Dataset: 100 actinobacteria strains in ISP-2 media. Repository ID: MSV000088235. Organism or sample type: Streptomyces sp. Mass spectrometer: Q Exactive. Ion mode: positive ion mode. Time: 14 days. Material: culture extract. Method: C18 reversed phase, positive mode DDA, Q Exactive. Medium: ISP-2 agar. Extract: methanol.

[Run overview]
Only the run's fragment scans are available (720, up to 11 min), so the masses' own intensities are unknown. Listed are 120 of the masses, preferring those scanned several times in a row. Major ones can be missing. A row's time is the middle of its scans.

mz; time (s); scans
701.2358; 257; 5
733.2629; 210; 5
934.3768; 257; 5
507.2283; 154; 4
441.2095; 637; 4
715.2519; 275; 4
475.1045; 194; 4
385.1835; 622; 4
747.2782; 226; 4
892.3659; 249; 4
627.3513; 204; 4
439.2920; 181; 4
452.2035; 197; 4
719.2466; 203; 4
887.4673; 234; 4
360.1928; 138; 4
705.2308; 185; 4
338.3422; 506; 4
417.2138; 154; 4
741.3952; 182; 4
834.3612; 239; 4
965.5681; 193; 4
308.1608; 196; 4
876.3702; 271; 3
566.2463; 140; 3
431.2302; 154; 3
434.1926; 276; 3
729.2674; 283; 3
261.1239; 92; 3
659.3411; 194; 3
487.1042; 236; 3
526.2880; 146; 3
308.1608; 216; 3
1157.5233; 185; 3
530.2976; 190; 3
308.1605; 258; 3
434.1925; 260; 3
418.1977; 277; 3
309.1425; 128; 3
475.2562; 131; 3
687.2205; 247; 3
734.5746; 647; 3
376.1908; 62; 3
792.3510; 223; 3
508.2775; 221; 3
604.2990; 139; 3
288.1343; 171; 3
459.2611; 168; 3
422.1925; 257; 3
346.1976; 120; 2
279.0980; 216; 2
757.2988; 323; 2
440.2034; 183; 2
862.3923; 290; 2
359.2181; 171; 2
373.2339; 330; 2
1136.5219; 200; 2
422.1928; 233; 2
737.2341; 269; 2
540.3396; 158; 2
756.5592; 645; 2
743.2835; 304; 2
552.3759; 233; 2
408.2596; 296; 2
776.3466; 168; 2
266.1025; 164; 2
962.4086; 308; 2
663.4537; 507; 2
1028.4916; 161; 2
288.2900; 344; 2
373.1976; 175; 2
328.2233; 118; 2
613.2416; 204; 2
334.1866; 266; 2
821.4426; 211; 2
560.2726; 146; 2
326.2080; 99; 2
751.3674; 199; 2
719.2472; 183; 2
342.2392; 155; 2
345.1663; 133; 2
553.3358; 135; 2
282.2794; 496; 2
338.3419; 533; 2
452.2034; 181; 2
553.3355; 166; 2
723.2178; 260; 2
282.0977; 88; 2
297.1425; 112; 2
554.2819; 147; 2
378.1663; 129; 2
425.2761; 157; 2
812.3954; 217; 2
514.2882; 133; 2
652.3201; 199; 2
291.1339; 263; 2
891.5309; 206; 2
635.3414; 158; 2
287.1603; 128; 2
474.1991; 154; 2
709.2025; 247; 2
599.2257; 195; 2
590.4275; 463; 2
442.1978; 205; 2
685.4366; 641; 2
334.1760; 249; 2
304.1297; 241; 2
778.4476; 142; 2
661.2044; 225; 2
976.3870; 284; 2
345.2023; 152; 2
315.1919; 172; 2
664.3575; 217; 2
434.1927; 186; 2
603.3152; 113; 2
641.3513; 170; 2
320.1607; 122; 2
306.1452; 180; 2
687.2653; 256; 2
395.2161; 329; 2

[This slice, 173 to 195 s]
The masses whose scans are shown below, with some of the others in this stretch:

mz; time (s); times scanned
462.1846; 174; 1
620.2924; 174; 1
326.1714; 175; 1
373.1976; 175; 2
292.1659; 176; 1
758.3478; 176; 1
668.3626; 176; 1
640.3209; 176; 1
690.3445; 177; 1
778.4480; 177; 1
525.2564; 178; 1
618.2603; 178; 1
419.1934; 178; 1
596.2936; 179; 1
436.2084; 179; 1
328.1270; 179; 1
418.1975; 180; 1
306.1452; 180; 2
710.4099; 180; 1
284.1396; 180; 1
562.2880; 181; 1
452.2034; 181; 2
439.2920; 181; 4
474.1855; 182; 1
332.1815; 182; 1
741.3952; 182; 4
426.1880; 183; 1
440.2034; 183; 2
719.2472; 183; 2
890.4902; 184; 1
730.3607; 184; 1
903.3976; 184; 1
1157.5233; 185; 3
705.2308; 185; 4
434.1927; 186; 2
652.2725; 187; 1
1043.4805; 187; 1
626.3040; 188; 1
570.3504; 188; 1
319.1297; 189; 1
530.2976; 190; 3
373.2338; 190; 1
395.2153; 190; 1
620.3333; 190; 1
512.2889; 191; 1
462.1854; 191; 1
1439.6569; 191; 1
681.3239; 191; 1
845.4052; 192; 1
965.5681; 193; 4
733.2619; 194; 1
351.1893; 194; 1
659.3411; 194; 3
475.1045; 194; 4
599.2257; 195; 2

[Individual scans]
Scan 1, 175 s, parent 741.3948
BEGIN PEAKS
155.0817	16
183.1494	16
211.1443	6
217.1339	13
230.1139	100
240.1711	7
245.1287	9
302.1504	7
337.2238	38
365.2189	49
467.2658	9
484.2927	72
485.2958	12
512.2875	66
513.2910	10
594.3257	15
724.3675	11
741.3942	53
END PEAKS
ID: C36H53N8O9+; most likely C36H52N8O9 as [M+H]+. No structure assigned. Confidence 0.85.
Peaks:
  m/z 741.3942 precursor
  m/z 724.3675 C36H50N7O9+ (loss of NH3)
  m/z 302.1504 C16H20N3O3+
  m/z 245.1287 C14H17N2O2+
  m/z 240.1711 C12H22N3O2+
  m/z 217.1339 C13H17N2O+
  m/z 211.1443 C11H19N2O2+
  m/z 183.1494 C10H19N2O+
  m/z 155.0817 C7H11N2O2+
Structure candidates for C36H52N8O9 [M+H]+, most likely first:
  CCC(C)C(NC(=O)C1CCCN1C(=O)CNC(=O)C1CCCN1C(=O)C(N)Cc1ccccc1)C(=O)N1CCCC1C(=O)NC(CC(N)=O)C(=O)O 0.47
  none of these 0.53

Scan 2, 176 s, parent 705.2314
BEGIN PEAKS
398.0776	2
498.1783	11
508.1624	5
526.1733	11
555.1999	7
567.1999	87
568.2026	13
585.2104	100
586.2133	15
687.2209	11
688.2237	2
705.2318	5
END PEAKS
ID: Neutral losses: H2O to 687.2209. Tentative formulas, best first: C27H42N2NaO18+, score 0.09. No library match.

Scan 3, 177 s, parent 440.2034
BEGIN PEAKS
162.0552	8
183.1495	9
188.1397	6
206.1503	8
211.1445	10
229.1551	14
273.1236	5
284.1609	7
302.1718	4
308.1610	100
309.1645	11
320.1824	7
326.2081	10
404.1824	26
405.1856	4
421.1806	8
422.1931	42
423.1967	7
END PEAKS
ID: Tentative composition C20H30N3O8+. Confidence 0.57.
Peaks:
  m/z 422.1931 C20H28N3O7+ (loss of H2O)
  m/z 404.1824 C20H26N3O6+ (loss of 2 H2O)
  m/z 326.2081 C16H28N3O4+ (loss of C4H2O4)
  m/z 320.1824 C13H26N3O6+ (loss of C7H4O2)
  m/z 308.1610 C15H22N3O4+ (loss of C5H8O4)
  m/z 302.1718 C13H24N3O5+ (loss of C7H6O3)
  m/z 284.1609 C13H22N3O4+ (loss of C7H8O4)
  m/z 273.1236 C15H17N2O3+ (loss of C5H13NO5)
  m/z 229.1551 C11H21N2O3+
  m/z 211.1445 C11H19N2O2+
  m/z 206.1503 C8H20N3O3+
  m/z 188.1397 C8H18N3O2+
  m/z 183.1495 C10H19N2O+
  m/z 162.0552 C9H8NO2+
Structure candidates for C20H29N3O8 [M+H]+, most likely first:
  O=C(O)CCCc1nc2ccc(N(CCO)CCO)cc2n1C1OC(CO)C(O)C1O (in silico) 0.11
  none of these 0.89

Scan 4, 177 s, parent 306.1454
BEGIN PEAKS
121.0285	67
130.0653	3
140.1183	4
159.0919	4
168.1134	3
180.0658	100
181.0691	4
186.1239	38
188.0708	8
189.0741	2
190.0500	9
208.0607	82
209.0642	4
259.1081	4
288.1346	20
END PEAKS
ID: C15H20N3O4+; most likely C15H19N3O4 as [M+H]+. No structure assigned. Confidence 0.82.
Peaks:
  m/z 288.1346 C15H18N3O3+ (loss of H2O)
  m/z 259.1081 C14H15N2O3+ (loss of CH5NO)
  m/z 208.0607 C10H10NO4+ (loss of C5H10N2)
  m/z 190.0500 C10H8NO3+ (loss of C5H12N2O)
  m/z 188.0708 C11H10NO2+ (loss of C4H10N2O2)
  m/z 186.1239 C8H16N3O2+ (loss of C7H4O2)
  m/z 180.0658 C9H10NO3+ (loss of C6H10N2O)
  m/z 159.0919 C10H11N2+ (loss of C5H9NO4)
  m/z 121.0285 C7H5O2+ (loss of C8H15N3O2)

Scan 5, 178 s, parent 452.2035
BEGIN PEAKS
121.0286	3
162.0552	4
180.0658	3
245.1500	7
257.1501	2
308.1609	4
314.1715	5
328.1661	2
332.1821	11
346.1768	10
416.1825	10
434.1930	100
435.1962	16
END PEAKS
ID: Tentative composition C21H30N3O8+. Confidence 0.56.
Peaks:
  m/z 434.1930 C21H28N3O7+ (loss of H2O)
  m/z 416.1825 C21H26N3O6+ (loss of 2 H2O)
  m/z 346.1768 C18H24N3O4+ (loss of C3H6O4)
  m/z 332.1821 C14H26N3O6+ (loss of C7H4O2)
  m/z 314.1715 C14H24N3O5+ (loss of C7H6O3)
  m/z 308.1609 C15H22N3O4+ (loss of C6H8O4)
  m/z 245.1500 C11H21N2O4+

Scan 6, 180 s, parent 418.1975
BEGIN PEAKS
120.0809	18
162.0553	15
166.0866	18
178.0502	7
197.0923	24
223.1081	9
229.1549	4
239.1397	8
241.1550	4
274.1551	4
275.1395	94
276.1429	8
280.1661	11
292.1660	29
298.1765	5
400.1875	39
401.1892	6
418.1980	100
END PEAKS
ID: C21H28N3O6+; most likely C21H27N3O6 as [M+H]+. No structure assigned. Confidence 0.94.
Peaks:
  m/z 418.1980 precursor
  m/z 400.1875 C21H26N3O5+ (loss of H2O)
  m/z 298.1765 C14H24N3O4+ (loss of C7H4O2)
  m/z 292.1660 C15H22N3O3+ (loss of C6H6O3)
  m/z 280.1661 C14H22N3O3+ (loss of C7H6O3)
  m/z 275.1395 C15H19N2O3+ (loss of C6H9NO3)
  m/z 274.1551 C15H20N3O2+ (loss of C6H8O4)
  m/z 241.1550 C12H21N2O3+ (loss of C9H7NO3)
  m/z 239.1397 C12H19N2O3+ (loss of C9H9NO3)
  m/z 229.1549 C11H21N2O3+ (loss of C10H7NO3)
  m/z 223.1081 C11H15N2O3+ (loss of C10H13NO3)
  m/z 197.0923 C9H13N2O3+
  m/z 178.0502 C9H8NO3+
  m/z 166.0866 C9H12NO2+
  m/z 162.0553 C9H8NO2+
  m/z 120.0809 C8H10N+

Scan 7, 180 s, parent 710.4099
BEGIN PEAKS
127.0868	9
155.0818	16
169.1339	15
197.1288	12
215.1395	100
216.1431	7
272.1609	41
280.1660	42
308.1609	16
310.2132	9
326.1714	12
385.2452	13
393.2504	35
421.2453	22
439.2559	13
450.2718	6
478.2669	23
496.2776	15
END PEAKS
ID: Tentatively CC(C)CC(NC(=O)C(NC(=O)C1CCCN1C(=O)C(N)CCC(=O)O)C(C)C)C(=O)NCC(=O)N1CCCC1C(=O)NC(C(=O)O)C(C)C or a related isomer (C33H55N7O10, [M+H]+). Confidence 0.66. Class: Polypeptides.
Peaks:
  m/z 496.2776 C23H38N5O7+
  m/z 310.2132 C16H28N3O3+
  m/z 280.1660 C14H22N3O3+
  m/z 215.1395 C10H19N2O3+
  m/z 197.1288 C10H17N2O2+
  m/z 169.1339 C9H17N2O+
  m/z 155.0818 C7H11N2O2+
  m/z 127.0868 C6H11N2O+

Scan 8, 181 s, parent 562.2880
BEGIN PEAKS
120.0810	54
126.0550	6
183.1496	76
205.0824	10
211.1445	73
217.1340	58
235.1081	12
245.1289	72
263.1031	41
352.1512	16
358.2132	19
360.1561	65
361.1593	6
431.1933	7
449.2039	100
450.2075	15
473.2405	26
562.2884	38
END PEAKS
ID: C27H40N5O8+; most likely C27H39N5O8 as [M+H]+. No structure assigned. Confidence 0.99.
Peaks:
  m/z 562.2884 precursor
  m/z 473.2405 C24H33N4O6+ (loss of C3H7NO2)
  m/z 449.2039 C21H29N4O7+ (loss of C6H11NO)
  m/z 431.1933 C21H27N4O6+ (loss of C6H13NO2)
  m/z 360.1561 C18H22N3O5+
  m/z 358.2132 C20H28N3O3+
  m/z 352.1512 C16H22N3O6+
  m/z 263.1031 C13H15N2O4+
  m/z 245.1289 C14H17N2O2+
  m/z 235.1081 C12H15N2O3+
  m/z 217.1340 C13H17N2O+
  m/z 211.1445 C11H19N2O2+
  m/z 205.0824 C7H13N2O5+
  m/z 183.1496 C10H19N2O+
  m/z 126.0550 C6H8NO2+
  m/z 120.0810 C8H10N+
Structure candidates for C27H39N5O8 [M+H]+, most likely first:
  CC(C)CC(N)C(=O)N1CCCC1C(=O)NC(Cc1ccccc1)C(=O)NC(CC(=O)O)C(=O)NC(C)C(=O)O (in silico) 0.12
  CCC(C)C(N)C(=O)N1CCCC1C(=O)NC(Cc1ccccc1)C(=O)NC(CC(=O)O)C(=O)NC(C)C(=O)O (in silico) 0.06
  none of these 0.82

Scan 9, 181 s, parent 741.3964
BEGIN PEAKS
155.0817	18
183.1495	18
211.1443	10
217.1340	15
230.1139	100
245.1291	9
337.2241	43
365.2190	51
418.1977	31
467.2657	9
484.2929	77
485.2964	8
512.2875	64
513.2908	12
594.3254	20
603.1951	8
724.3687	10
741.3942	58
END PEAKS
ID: Tentatively CCC(C)C(NC(=O)C1CCCN1C(=O)CNC(=O)C1CCCN1C(=O)C(N)Cc1ccccc1)C(=O)N1CCCC1C(=O)NC(CC(N)=O)C(=O)O or a related isomer (C36H52N8O9, [M+H]+). Confidence 0.55.
Peaks:
  m/z 741.3942 precursor
  m/z 724.3687 C36H50N7O9+ (loss of NH3)
  m/z 337.2241 C17H29N4O3+
  m/z 245.1291 C14H17N2O2+
  m/z 217.1340 C13H17N2O+
  m/z 211.1443 C11H19N2O2+
  m/z 183.1495 C10H19N2O+
  m/z 155.0817 C7H11N2O2+

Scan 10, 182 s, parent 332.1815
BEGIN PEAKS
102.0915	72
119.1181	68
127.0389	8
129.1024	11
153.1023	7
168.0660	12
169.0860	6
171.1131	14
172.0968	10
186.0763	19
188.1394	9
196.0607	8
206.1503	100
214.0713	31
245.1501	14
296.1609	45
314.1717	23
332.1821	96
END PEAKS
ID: Tentative composition C14H26N3O6+. Confidence 0.80.
Peaks:
  m/z 332.1821 precursor
  m/z 314.1717 C14H24N3O5+ (loss of H2O)
  m/z 296.1609 C14H22N3O4+ (loss of 2 H2O)
  m/z 245.1501 C11H21N2O4+ (loss of C3H5NO2)
  m/z 214.0713 C9H12NO5+ (loss of C5H14N2O)
  m/z 206.1503 C8H20N3O3+ (loss of C6H6O3)
  m/z 188.1394 C8H18N3O2+ (loss of C6H8O4)
  m/z 186.0763 C8H12NO4+ (loss of C6H14N2O2)
  m/z 172.0968 C8H14NO3+ (loss of C6H12N2O3)
  m/z 171.1131 C8H15N2O2+ (loss of C6H11NO4)
  m/z 169.0860 C9H13O3+ (loss of C5H13N3O3)
  m/z 168.0660 C8H10NO3+ (loss of C6H16N2O3)
  m/z 153.1023 C8H13N2O+ (loss of C6H13NO5)
  m/z 129.1024 C6H13N2O+
  m/z 127.0389 C6H7O3+
  m/z 119.1181 C5H15N2O+
  m/z 102.0915 C5H12NO+

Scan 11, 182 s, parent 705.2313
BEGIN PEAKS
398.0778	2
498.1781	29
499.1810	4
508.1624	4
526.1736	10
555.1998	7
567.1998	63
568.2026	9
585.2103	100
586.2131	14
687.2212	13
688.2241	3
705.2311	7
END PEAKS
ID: Neutral losses: H2O to 687.2212. Tentative formulas, best first: C36H37N2O13+, score 0.13. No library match.

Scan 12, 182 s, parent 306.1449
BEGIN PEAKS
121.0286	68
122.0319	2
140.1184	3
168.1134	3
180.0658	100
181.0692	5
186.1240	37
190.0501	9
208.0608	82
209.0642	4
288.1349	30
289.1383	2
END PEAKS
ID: C15H20N3O4+; most likely C15H19N3O4 as [M+H]+. No structure assigned. Confidence 0.82.
Peaks:
  m/z 288.1349 C15H18N3O3+ (loss of H2O)
  m/z 208.0608 C10H10NO4+ (loss of C5H10N2)
  m/z 190.0501 C10H8NO3+ (loss of C5H12N2O)
  m/z 186.1240 C8H16N3O2+ (loss of C7H4O2)
  m/z 180.0658 C9H10NO3+ (loss of C6H10N2O)
  m/z 121.0286 C7H5O2+ (loss of C8H15N3O2)

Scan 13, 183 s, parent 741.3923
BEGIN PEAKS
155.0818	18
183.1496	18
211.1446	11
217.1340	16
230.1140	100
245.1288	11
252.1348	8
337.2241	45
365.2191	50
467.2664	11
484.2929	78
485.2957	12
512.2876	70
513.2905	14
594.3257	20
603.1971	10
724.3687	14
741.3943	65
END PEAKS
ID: Tentatively CCC(C)C(NC(=O)C1CCCN1C(=O)CNC(=O)C1CCCN1C(=O)C(N)Cc1ccccc1)C(=O)N1CCCC1C(=O)NC(CC(N)=O)C(=O)O or a related isomer (C36H52N8O9, [M+H]+). Confidence 0.55.
Peaks:
  m/z 741.3943 precursor
  m/z 724.3687 C36H50N7O9+ (loss of NH3)
  m/z 337.2241 C17H29N4O3+
  m/z 252.1348 C12H18N3O3+
  m/z 245.1288 C14H17N2O2+
  m/z 217.1340 C13H17N2O+
  m/z 211.1446 C11H19N2O2+
  m/z 183.1496 C10H19N2O+
  m/z 155.0818 C7H11N2O2+

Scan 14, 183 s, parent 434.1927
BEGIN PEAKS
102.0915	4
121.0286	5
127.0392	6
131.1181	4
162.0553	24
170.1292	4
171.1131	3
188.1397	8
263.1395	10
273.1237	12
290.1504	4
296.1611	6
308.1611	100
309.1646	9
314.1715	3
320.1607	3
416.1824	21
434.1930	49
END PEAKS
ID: Tentative composition C21H28N3O7+. Confidence 0.72.
Peaks:
  m/z 434.1930 precursor
  m/z 416.1824 C21H26N3O6+ (loss of H2O)
  m/z 308.1611 C15H22N3O4+ (loss of C6H6O3)
  m/z 296.1611 C14H22N3O4+ (loss of C7H6O3)
  m/z 273.1237 C15H17N2O3+ (loss of C6H11NO4)
  m/z 263.1395 C14H19N2O3+ (loss of C7H9NO4)
  m/z 188.1397 C8H18N3O2+
  m/z 170.1292 C8H16N3O+
  m/z 162.0553 C9H8NO2+
  m/z 131.1181 C6H15N2O+
  m/z 127.0392 C6H7O3+
  m/z 121.0286 C7H5O2+
  m/z 102.0915 C5H12NO+

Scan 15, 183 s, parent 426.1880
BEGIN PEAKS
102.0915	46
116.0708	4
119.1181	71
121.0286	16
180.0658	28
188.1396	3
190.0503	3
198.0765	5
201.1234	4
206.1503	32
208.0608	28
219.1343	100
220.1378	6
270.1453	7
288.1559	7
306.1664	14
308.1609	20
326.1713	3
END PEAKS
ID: Tentative formulas, best first: C19H28N3O8+, score 0.50. Top candidate: [M+H]+ of C19H27N3O8. Under C19H28N3O8+: assigned ions: 308.1609 C15H22N3O4+, 306.1664 C12H24N3O6+, 288.1559 C12H22N3O5+, 270.1453 C12H20N3O4+, 219.1343 C9H19N2O4+, 208.0608 C10H10NO4+, 206.1503 C8H20N3O3+, 201.1234 C9H17N2O3+, 198.0765 C9H12NO4+, 180.0658 C9H10NO3+, 121.0286 C7H5O2+, 119.1181 C5H15N2O+, 116.0708 C5H10NO2+, 102.0915 C5H12NO+. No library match.

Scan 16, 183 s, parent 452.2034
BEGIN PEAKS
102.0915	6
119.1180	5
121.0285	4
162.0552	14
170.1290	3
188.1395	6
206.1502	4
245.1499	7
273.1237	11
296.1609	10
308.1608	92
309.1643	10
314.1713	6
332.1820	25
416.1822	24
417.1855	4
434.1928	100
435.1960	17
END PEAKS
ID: Tentative composition C21H30N3O8+. Confidence 0.56.
Peaks:
  m/z 434.1928 C21H28N3O7+ (loss of H2O)
  m/z 416.1822 C21H26N3O6+ (loss of 2 H2O)
  m/z 332.1820 C14H26N3O6+ (loss of C7H4O2)
  m/z 314.1713 C14H24N3O5+ (loss of C7H6O3)
  m/z 308.1608 C15H22N3O4+ (loss of C6H8O4)
  m/z 296.1609 C14H22N3O4+ (loss of C7H8O4)
  m/z 273.1237 C15H17N2O3+ (loss of C6H13NO5)
  m/z 245.1499 C11H21N2O4+
  m/z 188.1395 C8H18N3O2+
  m/z 162.0552 C9H8NO2+
  m/z 119.1180 C5H15N2O+
  m/z 102.0915 C5H12NO+

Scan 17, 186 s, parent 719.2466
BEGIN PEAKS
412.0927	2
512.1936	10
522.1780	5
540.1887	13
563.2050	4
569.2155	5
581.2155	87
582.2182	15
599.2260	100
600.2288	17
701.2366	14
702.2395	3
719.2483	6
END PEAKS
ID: Neutral losses: H2O to 701.2366. Tentative formulas, best first: C34H40FN2O14+, score 0.88; C37H39N2O13+, score 0.11. Top candidate: [M+H]+ of C34H39FN2O14. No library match.

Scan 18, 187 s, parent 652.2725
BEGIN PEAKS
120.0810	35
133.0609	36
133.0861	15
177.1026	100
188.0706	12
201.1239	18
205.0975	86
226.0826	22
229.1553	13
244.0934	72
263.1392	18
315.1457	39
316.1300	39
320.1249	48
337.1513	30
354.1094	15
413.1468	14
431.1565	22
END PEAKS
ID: Tentative composition C31H38N7O9+. Confidence 0.89.
Peaks:
  m/z 431.1565 C20H23N4O7+
  m/z 413.1468 C20H21N4O6+
  m/z 337.1513 C15H21N4O5+
  m/z 315.1457 C16H19N4O3+
  m/z 263.1392 C14H19N2O3+
  m/z 229.1553 C11H21N2O3+
  m/z 205.0975 C11H13N2O2+
  m/z 201.1239 C9H17N2O3+
  m/z 188.0706 C11H10NO2+
  m/z 177.1026 C10H13N2O+
  m/z 133.0609 C4H9N2O3+
  m/z 120.0810 C8H10N+
Structure candidates for C31H37N7O9 [M+H]+, most likely first:
  NC(=O)CCC(N)C(=O)NCC(=O)NC(Cc1ccccc1)C(=O)NC(CC(=O)O)C(=O)NC(Cc1c[nH]c2ccccc12)C(=O)O (in silico) 0.08
  NC(=O)CCC(NC(=O)C(CC(=O)O)NC(=O)CNC(=O)C(N)Cc1ccccc1)C(=O)NC(Cc1c[nH]c2ccccc12)C(=O)O (in silico) 0.05
  none of these 0.87

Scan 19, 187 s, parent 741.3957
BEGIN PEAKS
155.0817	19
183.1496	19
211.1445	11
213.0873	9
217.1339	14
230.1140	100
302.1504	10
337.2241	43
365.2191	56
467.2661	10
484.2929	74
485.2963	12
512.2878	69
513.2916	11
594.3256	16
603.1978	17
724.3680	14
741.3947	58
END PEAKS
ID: Tentatively CCC(C)C(NC(=O)C1CCCN1C(=O)CNC(=O)C1CCCN1C(=O)C(N)Cc1ccccc1)C(=O)N1CCCC1C(=O)NC(CC(N)=O)C(=O)O or a related isomer (C36H52N8O9, [M+H]+). Confidence 0.54.
Peaks:
  m/z 741.3947 precursor
  m/z 724.3680 C36H50N7O9+ (loss of NH3)
  m/z 337.2241 C17H29N4O3+
  m/z 302.1504 C16H20N3O3+
  m/z 217.1339 C13H17N2O+
  m/z 211.1445 C11H19N2O2+
  m/z 183.1496 C10H19N2O+
  m/z 155.0817 C7H11N2O2+

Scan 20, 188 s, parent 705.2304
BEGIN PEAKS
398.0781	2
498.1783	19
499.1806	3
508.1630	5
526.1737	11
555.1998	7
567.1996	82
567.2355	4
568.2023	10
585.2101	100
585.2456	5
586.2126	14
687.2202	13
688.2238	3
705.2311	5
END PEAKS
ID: Neutral losses: H2O to 687.2202. Tentative formulas, best first: C36H37N2O13+, score 0.22. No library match.

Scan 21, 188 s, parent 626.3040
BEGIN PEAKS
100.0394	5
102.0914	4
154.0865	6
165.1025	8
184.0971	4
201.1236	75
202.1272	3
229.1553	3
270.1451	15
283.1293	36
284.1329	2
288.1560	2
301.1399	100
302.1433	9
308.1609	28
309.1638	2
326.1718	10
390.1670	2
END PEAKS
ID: Fragments with one fitting formula: 165.1025 C9H13N2O+, 154.0865 C8H12NO2+. No formula scored well. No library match.

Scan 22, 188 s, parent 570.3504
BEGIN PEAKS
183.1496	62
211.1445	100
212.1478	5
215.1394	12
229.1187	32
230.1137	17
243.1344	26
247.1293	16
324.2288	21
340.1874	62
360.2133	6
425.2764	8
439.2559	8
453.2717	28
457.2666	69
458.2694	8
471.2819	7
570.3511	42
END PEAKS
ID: C27H48N5O8+; most likely C27H47N5O8 as [M+H]+. No structure assigned. Confidence 1.00. Class: Polypeptides.
Peaks:
  m/z 570.3511 precursor
  m/z 471.2819 C22H39N4O7+ (loss of C5H9NO)
  m/z 457.2666 C21H37N4O7+ (loss of C6H11NO)
  m/z 453.2717 C22H37N4O6+ (loss of C5H11NO2)
  m/z 439.2559 C21H35N4O6+ (loss of C6H13NO2)
  m/z 425.2764 C21H37N4O5+ (loss of C6H11NO3)
  m/z 360.2133 C16H30N3O6+
  m/z 340.1874 C16H26N3O5+
  m/z 324.2288 C17H30N3O3+
  m/z 247.1293 C10H19N2O5+
  m/z 243.1344 C11H19N2O4+
  m/z 230.1137 C9H16N3O4+
  m/z 229.1187 C10H17N2O4+
  m/z 215.1394 C10H19N2O3+
  m/z 211.1445 C11H19N2O2+
  m/z 183.1496 C10H19N2O+

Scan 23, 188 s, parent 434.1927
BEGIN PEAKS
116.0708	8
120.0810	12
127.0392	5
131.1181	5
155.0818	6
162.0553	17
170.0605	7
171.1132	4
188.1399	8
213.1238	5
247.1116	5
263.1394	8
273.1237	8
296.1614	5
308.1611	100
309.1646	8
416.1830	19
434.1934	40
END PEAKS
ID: Tentative composition C21H28N3O7+. Confidence 0.72.
Peaks:
  m/z 434.1934 precursor
  m/z 416.1830 C21H26N3O6+ (loss of H2O)
  m/z 308.1611 C15H22N3O4+ (loss of C6H6O3)
  m/z 296.1614 C14H22N3O4+ (loss of C7H6O3)
  m/z 273.1237 C15H17N2O3+ (loss of C6H11NO4)
  m/z 263.1394 C14H19N2O3+ (loss of C7H9NO4)
  m/z 247.1116 C18H15O+
  m/z 213.1238 C10H17N2O3+
  m/z 188.1399 C8H18N3O2+
  m/z 171.1132 C8H15N2O2+
  m/z 170.0605 C11H8NO+
  m/z 162.0553 C9H8NO2+
  m/z 155.0818 C7H11N2O2+
  m/z 131.1181 C6H15N2O+
  m/z 127.0392 C6H7O3+
  m/z 120.0810 C8H10N+
  m/z 116.0708 C5H10NO2+

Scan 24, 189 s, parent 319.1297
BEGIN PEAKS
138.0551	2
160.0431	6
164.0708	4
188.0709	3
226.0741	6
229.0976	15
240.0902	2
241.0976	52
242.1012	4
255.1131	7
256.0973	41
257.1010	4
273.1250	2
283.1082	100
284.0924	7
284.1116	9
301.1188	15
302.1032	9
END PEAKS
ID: C16H19N2O5+; most likely C16H18N2O5 as [M+H]+. No structure assigned. Confidence 0.98.
Peaks:
  m/z 302.1032 C16H16NO5+ (loss of NH3)
  m/z 301.1188 C16H17N2O4+ (loss of H2O)
  m/z 284.0924 C16H14NO4+ (loss of H2O + NH3)
  m/z 283.1082 C16H15N2O3+ (loss of 2 H2O)
  m/z 256.0973 C15H14NO3+ (loss of CH5NO2)
  m/z 255.1131 C15H15N2O2+ (loss of CH2O2 + H2O)
  m/z 241.0976 C14H13N2O2+ (loss of C2H6O3)
  m/z 229.0976 C13H13N2O2+ (loss of C3H6O3)
Structure candidates for C16H18N2O5 [M+H]+, most likely first:
  C=CC1=C(C)C(=O)NC1(O)C=C1NC(=O)C(CCC(=O)O)=C1C 0.19
  C=CC1=C(C)C(=O)NC1=CC1(O)NC(=O)C(CCC(=O)O)=C1C 0.08
  C=CC1=C(C)C(O)(C=C2NC(=O)C(CCC(=O)O)=C2C)NC1=O 0.06
  none of these 0.67

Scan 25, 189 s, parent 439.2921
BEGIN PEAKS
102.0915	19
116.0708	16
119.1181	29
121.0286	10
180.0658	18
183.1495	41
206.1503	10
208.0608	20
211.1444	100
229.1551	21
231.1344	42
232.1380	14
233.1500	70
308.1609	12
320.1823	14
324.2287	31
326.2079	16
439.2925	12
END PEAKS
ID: Tentative composition C22H39N4O5+. Confidence 0.78.
Peaks:
  m/z 439.2925 precursor
  m/z 326.2079 C16H28N3O4+ (loss of C6H11NO)
  m/z 324.2287 C17H30N3O3+ (loss of C5H9NO2)
  m/z 308.1609 C15H22N3O4+ (loss of C7H17NO)
  m/z 233.1500 C10H21N2O4+
  m/z 231.1344 C10H19N2O4+
  m/z 229.1551 C11H21N2O3+
  m/z 211.1444 C11H19N2O2+
  m/z 208.0608 C10H10NO4+
  m/z 206.1503 C8H20N3O3+
  m/z 183.1495 C10H19N2O+
  m/z 180.0658 C9H10NO3+
  m/z 121.0286 C7H5O2+
  m/z 119.1181 C5H15N2O+
  m/z 116.0708 C5H10NO2+
  m/z 102.0915 C5H12NO+

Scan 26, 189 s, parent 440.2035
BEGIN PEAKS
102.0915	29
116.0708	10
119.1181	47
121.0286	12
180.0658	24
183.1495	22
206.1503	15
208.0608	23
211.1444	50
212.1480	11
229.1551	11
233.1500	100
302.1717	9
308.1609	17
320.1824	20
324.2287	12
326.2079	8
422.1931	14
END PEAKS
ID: Neutral losses: H2O to 422.1931, C5H8O4 to 308.1609. Tentative formulas, best first: C20H30N3O8+, score 0.60. Top candidate: [M+H]+ of C20H29N3O8. Under C20H30N3O8+: fragments: 422.1931 C20H28N3O7+, 326.2079 C16H28N3O4+, 324.2287 C17H30N3O3+, 320.1824 C13H26N3O6+, 308.1609 C15H22N3O4+, 302.1717 C13H24N3O5+, 233.1500 C10H21N2O4+, 229.1551 C11H21N2O3+, 211.1444 C11H19N2O2+, 208.0608 C10H10NO4+, 206.1503 C8H20N3O3+, 183.1495 C10H19N2O+, 180.0658 C9H10NO3+, 121.0286 C7H5O2+, 119.1181 C5H15N2O+, 116.0708 C5H10NO2+, 102.0915 C5H12NO+. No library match.

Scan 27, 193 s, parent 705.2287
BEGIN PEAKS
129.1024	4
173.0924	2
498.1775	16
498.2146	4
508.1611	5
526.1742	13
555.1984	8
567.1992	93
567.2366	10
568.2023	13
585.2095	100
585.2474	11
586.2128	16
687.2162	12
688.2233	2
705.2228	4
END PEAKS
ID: Neutral losses: H2O to 687.2162. Tentative formulas, best first: C36H37N2O13+, score 0.31. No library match.

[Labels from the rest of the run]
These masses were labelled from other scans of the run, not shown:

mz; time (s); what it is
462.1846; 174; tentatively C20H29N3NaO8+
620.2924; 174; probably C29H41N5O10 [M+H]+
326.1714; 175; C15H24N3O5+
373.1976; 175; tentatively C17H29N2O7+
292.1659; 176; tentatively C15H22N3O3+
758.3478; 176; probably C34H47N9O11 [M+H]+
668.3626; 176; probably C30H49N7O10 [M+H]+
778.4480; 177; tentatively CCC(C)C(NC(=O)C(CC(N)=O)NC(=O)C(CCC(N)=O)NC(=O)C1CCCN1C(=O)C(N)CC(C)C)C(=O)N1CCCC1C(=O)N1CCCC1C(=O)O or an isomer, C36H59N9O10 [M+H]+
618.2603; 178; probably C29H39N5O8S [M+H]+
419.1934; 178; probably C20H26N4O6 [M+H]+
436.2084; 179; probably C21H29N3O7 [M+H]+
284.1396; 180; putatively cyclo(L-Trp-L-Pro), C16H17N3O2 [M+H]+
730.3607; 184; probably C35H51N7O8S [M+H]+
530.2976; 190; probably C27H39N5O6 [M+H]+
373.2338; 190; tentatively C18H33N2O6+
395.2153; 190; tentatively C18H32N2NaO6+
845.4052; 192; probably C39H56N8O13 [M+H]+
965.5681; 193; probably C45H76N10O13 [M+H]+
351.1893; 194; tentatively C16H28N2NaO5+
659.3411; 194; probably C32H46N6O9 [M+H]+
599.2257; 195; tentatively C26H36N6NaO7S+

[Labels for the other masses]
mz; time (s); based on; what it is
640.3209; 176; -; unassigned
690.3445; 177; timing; probably [M+Na]+ of the molecule that gives 668.3626 (C30H49N7O10)
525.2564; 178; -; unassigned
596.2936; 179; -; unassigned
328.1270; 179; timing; probably [M+Na]+ of the molecule that gives 306.1452 (C15H19N3O4)
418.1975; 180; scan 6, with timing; probably [M+H-H2O]+ of the molecule that gives 436.2084 (C21H29N3O7)
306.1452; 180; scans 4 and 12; probably C15H19N3O4 [M+H]+
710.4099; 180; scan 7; tentatively CC(C)CC(NC(=O)C(NC(=O)C1CCCN1C(=O)C(N)CCC(=O)O)C(C)C)C(=O)NCC(=O)N1CCCC1C(=O)NC(C(=O)O)C(C)C or an isomer, C33H55N7O10 [M+H]+
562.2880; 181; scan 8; probably C27H39N5O8 [M+H]+
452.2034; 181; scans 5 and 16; tentatively C21H30N3O8+
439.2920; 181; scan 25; tentatively C22H39N4O5+
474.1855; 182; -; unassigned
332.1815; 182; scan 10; tentatively C14H26N3O6+
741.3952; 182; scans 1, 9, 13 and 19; tentatively CCC(C)C(NC(=O)C1CCCN1C(=O)CNC(=O)C1CCCN1C(=O)C(N)Cc1ccccc1)C(=O)N1CCCC1C(=O)NC(CC(N)=O)C(=O)O or an isomer, C36H52N8O9 [M+H]+
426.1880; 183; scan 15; unassigned
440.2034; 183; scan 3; tentatively C20H30N3O8+
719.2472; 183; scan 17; unassigned
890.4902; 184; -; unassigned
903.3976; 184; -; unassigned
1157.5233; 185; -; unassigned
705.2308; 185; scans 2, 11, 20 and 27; unassigned
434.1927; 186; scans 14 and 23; tentatively C21H28N3O7+
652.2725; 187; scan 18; tentatively C31H38N7O9+
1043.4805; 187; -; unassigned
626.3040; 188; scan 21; unassigned
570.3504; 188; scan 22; probably C27H47N5O8 [M+H]+
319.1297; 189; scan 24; probably C16H18N2O5 [M+H]+
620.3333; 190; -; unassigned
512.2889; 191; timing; probably [M+H-H2O]+ of the molecule that gives 530.2976 (C27H39N5O6)
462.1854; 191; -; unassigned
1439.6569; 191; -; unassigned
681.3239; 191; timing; probably [M+Na]+ of the molecule that gives 659.3411 (C32H46N6O9)
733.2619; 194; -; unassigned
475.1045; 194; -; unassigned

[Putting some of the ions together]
- At 176 s, 2 masses probably come from one molecule, C30H49N7O10: 668.3626 [M+H]+ and 690.3445 [M+Na]+.
- At 179 s, 2 masses probably come from one molecule, C21H29N3O7: 436.2084 [M+H]+ and 418.1975 [M+H-H2O]+.
- At 180 s, 2 masses probably come from one molecule, C15H19N3O4: 306.1452 [M+H]+ and 328.1270 [M+Na]+.
- At 190 s, 2 masses probably come from one molecule, C27H39N5O6: 530.2976 [M+H]+ and 512.2889 [M+H-H2O]+.
- At 194 s, 2 masses probably come from one molecule, C32H46N6O9: 659.3411 [M+H]+ and 681.3239 [M+Na]+.